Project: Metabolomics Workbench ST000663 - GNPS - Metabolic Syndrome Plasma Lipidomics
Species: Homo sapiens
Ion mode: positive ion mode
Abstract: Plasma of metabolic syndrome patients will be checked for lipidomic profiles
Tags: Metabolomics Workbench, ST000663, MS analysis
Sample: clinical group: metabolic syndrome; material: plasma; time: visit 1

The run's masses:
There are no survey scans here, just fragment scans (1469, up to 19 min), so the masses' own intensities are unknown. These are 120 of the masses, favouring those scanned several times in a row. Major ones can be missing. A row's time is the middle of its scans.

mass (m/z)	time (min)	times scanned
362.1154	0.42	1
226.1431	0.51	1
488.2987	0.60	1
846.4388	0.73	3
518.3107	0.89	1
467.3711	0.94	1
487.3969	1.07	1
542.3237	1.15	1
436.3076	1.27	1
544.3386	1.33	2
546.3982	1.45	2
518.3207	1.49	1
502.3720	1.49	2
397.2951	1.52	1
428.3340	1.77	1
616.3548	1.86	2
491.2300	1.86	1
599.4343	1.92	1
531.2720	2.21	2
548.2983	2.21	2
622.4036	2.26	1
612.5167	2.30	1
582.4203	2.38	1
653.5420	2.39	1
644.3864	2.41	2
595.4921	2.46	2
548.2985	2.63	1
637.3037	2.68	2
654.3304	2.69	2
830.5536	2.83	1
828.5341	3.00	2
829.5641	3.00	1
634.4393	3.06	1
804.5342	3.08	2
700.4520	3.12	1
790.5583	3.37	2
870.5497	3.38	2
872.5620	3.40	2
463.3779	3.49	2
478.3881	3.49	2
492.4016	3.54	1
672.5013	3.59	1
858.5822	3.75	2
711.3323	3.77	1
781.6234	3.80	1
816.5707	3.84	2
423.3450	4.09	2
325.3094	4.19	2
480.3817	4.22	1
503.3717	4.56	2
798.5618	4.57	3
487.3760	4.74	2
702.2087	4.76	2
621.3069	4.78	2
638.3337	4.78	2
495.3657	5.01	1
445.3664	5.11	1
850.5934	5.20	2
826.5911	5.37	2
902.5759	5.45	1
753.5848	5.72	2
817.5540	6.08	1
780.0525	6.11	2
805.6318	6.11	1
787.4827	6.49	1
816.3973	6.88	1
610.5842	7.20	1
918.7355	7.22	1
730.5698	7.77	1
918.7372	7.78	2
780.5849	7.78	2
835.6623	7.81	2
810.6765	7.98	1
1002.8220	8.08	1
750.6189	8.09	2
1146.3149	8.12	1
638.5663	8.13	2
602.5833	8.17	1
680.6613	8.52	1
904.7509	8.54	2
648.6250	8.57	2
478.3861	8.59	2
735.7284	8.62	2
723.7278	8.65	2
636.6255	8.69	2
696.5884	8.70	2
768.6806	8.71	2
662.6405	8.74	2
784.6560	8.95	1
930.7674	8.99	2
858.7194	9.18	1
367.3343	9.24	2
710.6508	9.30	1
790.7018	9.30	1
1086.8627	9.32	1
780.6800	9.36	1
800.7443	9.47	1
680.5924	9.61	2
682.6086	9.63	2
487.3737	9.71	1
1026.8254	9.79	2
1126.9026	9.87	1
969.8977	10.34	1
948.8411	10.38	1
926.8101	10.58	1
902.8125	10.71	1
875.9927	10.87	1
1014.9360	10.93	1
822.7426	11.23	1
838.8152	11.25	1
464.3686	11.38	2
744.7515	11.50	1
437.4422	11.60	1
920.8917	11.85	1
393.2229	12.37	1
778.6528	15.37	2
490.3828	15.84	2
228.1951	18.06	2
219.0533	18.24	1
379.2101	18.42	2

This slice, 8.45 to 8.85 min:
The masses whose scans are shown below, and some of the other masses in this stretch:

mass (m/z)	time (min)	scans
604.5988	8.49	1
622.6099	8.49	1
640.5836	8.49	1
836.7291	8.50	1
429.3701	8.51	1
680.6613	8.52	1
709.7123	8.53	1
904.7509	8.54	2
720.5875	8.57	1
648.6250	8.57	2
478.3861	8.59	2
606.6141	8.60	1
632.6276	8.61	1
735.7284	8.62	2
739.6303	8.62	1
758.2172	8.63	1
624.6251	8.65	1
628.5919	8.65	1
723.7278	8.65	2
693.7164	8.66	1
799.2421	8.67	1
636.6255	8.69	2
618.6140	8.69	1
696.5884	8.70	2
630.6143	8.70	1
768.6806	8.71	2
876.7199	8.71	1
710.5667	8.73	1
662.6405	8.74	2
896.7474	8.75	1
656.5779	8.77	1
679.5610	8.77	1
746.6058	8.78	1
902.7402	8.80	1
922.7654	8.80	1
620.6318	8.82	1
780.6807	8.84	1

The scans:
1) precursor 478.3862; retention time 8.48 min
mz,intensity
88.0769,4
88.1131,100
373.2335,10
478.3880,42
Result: Ion formula probably C29H52NO4+. (p = 0.84). Likely class: Steroids and steroid derivatives.
Peak formulas, by exact mass: 478.3880: precursor; 88.1131: C5H14N+

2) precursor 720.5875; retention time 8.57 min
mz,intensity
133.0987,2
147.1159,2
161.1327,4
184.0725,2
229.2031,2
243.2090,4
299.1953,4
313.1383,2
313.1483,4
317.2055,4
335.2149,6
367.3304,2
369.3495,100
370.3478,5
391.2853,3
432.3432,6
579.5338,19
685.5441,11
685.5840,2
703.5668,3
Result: Tentatively CCCCCC(O)C=CC1C(=O)C=CC1CC=CCCCC(=O)OC1CCC2(C)C(=CCC3C2CCC2(C)C(C(C)CCCC(C)C)CCC32)C1 or a related isomer (C47H74O4, [M+NH4]+). (p = 0.52). Likely class: Steroids and steroid derivatives.
Peak formulas, by exact mass: 579.5338: C37H71O4+ loss of C10H7N; 432.3432: C27H46NO3+; 370.3478: C26H44N+; 369.3495: C27H45+
Chance of each structure for C47H74O4 [M+NH4]+: CCCCCC(O)C=CC1C(=O)C=CC1CC=CCCCC(=O)OC1CCC2(C)C(=CCC3C2CCC2(C)C(C(C)CCCC(C)C)CCC32)C1, p=0.40; none of these, p=0.60

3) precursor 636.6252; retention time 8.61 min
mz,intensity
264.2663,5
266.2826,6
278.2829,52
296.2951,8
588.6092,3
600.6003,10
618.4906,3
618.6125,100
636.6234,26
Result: Ion C41H82NO3+, likely [M+H]+ of C41H81NO3; structure open. (p = 0.99). Likely class: Sphingolipids.
Peak formulas, by exact mass: 636.6234: precursor; 618.6125: C41H80NO2+ loss of H2O; 296.2951: C19H38NO+; 278.2829: C19H36N+; 266.2826: C18H36N+; 264.2663: C18H34N+

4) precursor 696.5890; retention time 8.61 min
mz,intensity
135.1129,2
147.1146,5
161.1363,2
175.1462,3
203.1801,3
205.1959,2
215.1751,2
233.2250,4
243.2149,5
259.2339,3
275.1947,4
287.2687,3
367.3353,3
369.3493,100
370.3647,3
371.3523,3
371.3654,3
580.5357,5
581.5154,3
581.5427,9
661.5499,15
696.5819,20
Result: Ion C45H78NO4+, likely [M+NH4]+ of C45H74O4; structure open. (p = 0.94). Likely class: Steroids and steroid derivatives.
Peak formulas, by exact mass: 661.5499: C45H73O3+ loss of H2O + NH3; 369.3493: C27H45+

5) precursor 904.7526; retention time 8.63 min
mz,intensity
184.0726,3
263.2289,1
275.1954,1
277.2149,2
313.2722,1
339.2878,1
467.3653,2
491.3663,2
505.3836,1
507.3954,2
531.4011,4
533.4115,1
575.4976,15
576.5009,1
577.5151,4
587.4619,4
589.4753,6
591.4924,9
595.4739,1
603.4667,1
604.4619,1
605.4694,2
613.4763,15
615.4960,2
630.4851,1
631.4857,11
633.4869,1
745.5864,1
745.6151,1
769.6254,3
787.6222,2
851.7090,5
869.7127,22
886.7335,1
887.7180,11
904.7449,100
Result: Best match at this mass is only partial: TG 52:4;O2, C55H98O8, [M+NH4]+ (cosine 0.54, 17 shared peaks).

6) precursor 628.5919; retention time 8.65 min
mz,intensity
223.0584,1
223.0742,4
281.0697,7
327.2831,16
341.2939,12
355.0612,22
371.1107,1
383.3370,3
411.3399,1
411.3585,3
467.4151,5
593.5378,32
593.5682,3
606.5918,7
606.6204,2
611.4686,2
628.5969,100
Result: Composition C40H79NNaO2+; not identified further. Another ion of the same compound would help confirm this.

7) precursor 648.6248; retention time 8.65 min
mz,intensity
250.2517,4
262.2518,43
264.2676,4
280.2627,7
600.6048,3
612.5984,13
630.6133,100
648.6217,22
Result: Ion C42H82NO3+, likely [M+H]+ of C42H81NO3; structure open. (p = 0.99). Likely class: Sphingolipids.
Peak formulas, by exact mass: 648.6217: precursor; 630.6133: C42H80NO2+ loss of H2O; 280.2627: C18H34NO+; 264.2676: C18H34N+; 262.2518: C18H32N+

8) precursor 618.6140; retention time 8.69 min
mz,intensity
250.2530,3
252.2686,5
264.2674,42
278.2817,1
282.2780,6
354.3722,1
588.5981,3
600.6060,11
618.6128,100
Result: Comes out with scan 3, and the two masses fit one molecule, C41H81NO3, as [M+H]+ there and [M+H-H2O]+ here. That would make the ion C41H80NO2+.
Peak formulas, by exact mass: 618.6128: precursor; 600.6060: C41H78NO+ loss of H2O; 282.2780: C18H36NO+; 264.2674: C18H34N+; 252.2686: C17H34N+; 250.2530: C17H32N+

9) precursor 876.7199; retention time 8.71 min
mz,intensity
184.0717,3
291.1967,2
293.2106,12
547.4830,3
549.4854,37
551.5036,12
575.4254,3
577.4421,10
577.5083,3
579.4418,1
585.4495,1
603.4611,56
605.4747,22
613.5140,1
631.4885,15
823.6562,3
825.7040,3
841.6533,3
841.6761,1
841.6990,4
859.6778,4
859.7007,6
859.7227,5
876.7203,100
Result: Ion formula probably C53H98NO8+.
Peak formulas, by exact mass: 876.7203: precursor; 859.7007: C53H95O8+ loss of NH3; 631.4885: C39H67O6+; 605.4747: C37H65O6+; 603.4611: C37H63O6+; 577.4421: C35H61O6+; 575.4254: C35H59O6+; 551.5036: C35H67O4+; 549.4854: C35H65O4+; 293.2106: C18H29O3+

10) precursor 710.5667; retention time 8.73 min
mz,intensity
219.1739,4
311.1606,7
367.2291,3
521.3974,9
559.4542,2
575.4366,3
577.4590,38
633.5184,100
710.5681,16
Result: Tentative formulas, best first: C38H81NO8P+, score 0.38.

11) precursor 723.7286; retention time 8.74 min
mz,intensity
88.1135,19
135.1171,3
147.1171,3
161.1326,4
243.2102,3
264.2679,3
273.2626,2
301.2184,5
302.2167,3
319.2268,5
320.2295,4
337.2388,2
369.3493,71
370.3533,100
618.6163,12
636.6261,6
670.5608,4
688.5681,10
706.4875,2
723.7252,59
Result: Tentative formulas, best first: C46H95N2O3+, score 0.21.

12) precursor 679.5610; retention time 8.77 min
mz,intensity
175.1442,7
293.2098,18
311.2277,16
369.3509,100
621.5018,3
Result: Elutes with scan 4, and together they fit one molecule, C45H74O4, as [M+NH4]+ there and [M+H]+ here. That would make the ion C45H75O4+.
Peak formulas, by exact mass: 369.3509: C27H45+; 293.2098: C18H29O3+

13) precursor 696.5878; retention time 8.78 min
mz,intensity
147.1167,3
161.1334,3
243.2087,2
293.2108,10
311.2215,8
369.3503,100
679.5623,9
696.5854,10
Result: Ion C45H78NO4+, likely [M+NH4]+ of C45H74O4; structure open. (p = 0.99). Likely class: Steroids and steroid derivatives.
Peak formulas, by exact mass: 696.5854: precursor; 679.5623: C45H75O4+ loss of NH3; 369.3503: C27H45+; 311.2215: C18H31O4+; 293.2108: C18H29O3+

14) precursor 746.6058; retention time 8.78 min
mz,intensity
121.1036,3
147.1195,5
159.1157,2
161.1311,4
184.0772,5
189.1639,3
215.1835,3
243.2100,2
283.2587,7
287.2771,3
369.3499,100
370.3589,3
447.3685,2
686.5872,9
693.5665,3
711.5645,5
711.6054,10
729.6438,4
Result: Probably CE 22:6;O2, C49H76O4, as [M+NH4]+. (p = 0.79).
Peak formulas, by exact mass: 711.5645: C49H75O3+ loss of H2O + NH3; 686.5872: C47H76NO2+ loss of C2H4O2; 369.3499: C27H45+

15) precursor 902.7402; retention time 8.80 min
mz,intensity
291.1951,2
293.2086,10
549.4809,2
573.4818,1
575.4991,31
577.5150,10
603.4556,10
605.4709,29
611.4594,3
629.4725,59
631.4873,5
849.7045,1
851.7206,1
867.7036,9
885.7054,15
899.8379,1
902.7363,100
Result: Composition C55H100NO8+; not identified further. (p = 0.99). Likely class: Glycerolipids.
Peak formulas, by exact mass: 902.7363: precursor; 867.7036: C55H95O7+ loss of H2O + NH3; 631.4873: C39H67O6+; 629.4725: C39H65O6+; 577.5150: C37H69O4+; 575.4991: C37H67O4+; 293.2086: C18H29O3+

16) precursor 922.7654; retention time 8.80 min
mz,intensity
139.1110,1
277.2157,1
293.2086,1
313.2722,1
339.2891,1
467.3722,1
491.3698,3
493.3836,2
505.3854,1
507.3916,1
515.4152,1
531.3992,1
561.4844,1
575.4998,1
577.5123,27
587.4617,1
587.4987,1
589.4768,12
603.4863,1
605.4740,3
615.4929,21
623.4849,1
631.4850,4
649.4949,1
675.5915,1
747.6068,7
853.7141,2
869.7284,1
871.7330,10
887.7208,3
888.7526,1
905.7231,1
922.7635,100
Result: Ion formula probably C55H104NO9+.

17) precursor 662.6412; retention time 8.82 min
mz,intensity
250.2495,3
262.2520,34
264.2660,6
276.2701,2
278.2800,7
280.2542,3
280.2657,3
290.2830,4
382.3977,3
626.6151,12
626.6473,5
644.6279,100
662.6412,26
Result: Ion C43H84NO3+, likely [M+H]+ of C43H83NO3; structure open. (p = 0.97).
Peak formulas, by exact mass: 662.6412: precursor; 644.6279: C43H82NO2+ loss of H2O; 290.2830: C20H36N+; 262.2520: C18H32N+

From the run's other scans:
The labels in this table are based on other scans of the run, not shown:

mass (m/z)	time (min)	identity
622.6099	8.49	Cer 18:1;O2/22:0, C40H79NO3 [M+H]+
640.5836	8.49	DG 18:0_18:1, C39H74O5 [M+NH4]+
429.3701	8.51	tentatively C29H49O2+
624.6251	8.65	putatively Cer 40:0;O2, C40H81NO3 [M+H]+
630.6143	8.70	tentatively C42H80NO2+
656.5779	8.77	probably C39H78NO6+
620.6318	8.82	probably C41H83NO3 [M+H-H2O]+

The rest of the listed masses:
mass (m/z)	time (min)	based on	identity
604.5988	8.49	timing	probably [M+H-H2O]+ of the molecule that gives 622.6099 (Cer 18:1;O2/22:0)
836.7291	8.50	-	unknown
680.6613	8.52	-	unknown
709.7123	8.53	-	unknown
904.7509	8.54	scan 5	unknown
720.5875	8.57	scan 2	tentatively CCCCCC(O)C=CC1C(=O)C=CC1CC=CCCCC(=O)OC1CCC2(C)C(=CCC3C2CCC2(C)C(C(C)CCCC(C)C)CCC32)C1 or an isomer, C47H74O4 [M+NH4]+
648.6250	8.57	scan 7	probably C42H81NO3 [M+H]+
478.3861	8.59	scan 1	tentatively C29H52NO4+
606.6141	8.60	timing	probably [M+H-H2O]+ of the molecule that gives 624.6251 (putatively Cer 40:0;O2)
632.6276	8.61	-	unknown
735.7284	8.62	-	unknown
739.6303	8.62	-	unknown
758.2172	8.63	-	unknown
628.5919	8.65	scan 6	probably C40H79NNaO2+
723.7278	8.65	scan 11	unknown
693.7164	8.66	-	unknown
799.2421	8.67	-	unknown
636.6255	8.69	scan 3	probably C41H81NO3 [M+H]+
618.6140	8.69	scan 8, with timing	probably [M+H-H2O]+ of the molecule that gives 636.6255 (C41H81NO3)
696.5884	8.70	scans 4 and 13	probably C45H74O4 [M+NH4]+
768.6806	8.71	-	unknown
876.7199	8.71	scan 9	tentatively C53H98NO8+
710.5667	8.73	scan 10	unknown
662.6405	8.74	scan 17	probably C43H83NO3 [M+H]+
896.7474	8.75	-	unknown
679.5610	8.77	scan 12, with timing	probably [M+H]+ of the molecule that gives 696.5884 (C45H74O4)
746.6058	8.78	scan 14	likely CE 22:6;O2, C49H76O4 [M+NH4]+
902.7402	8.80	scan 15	C55H100NO8+
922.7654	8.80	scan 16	tentatively C55H104NO9+
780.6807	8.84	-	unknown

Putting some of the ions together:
- At 8.49 min, 2 masses probably come from one molecule, Cer 18:1;O2/22:0 (C40H79NO3): 622.6099 [M+H]+ and 604.5988 [M+H-H2O]+.
- At 8.65 min, 2 masses probably come from one molecule, putatively Cer 40:0;O2 (C40H81NO3): 624.6251 [M+H]+ and 606.6141 [M+H-H2O]+.
- At 8.69 min, 2 masses probably come from one molecule, C41H81NO3: 636.6255 [M+H]+ and 618.6140 [M+H-H2O]+.
- At 8.70 min, 2 masses probably come from one molecule, C45H74O4: 696.5884 [M+NH4]+ and 679.5610 [M+H]+.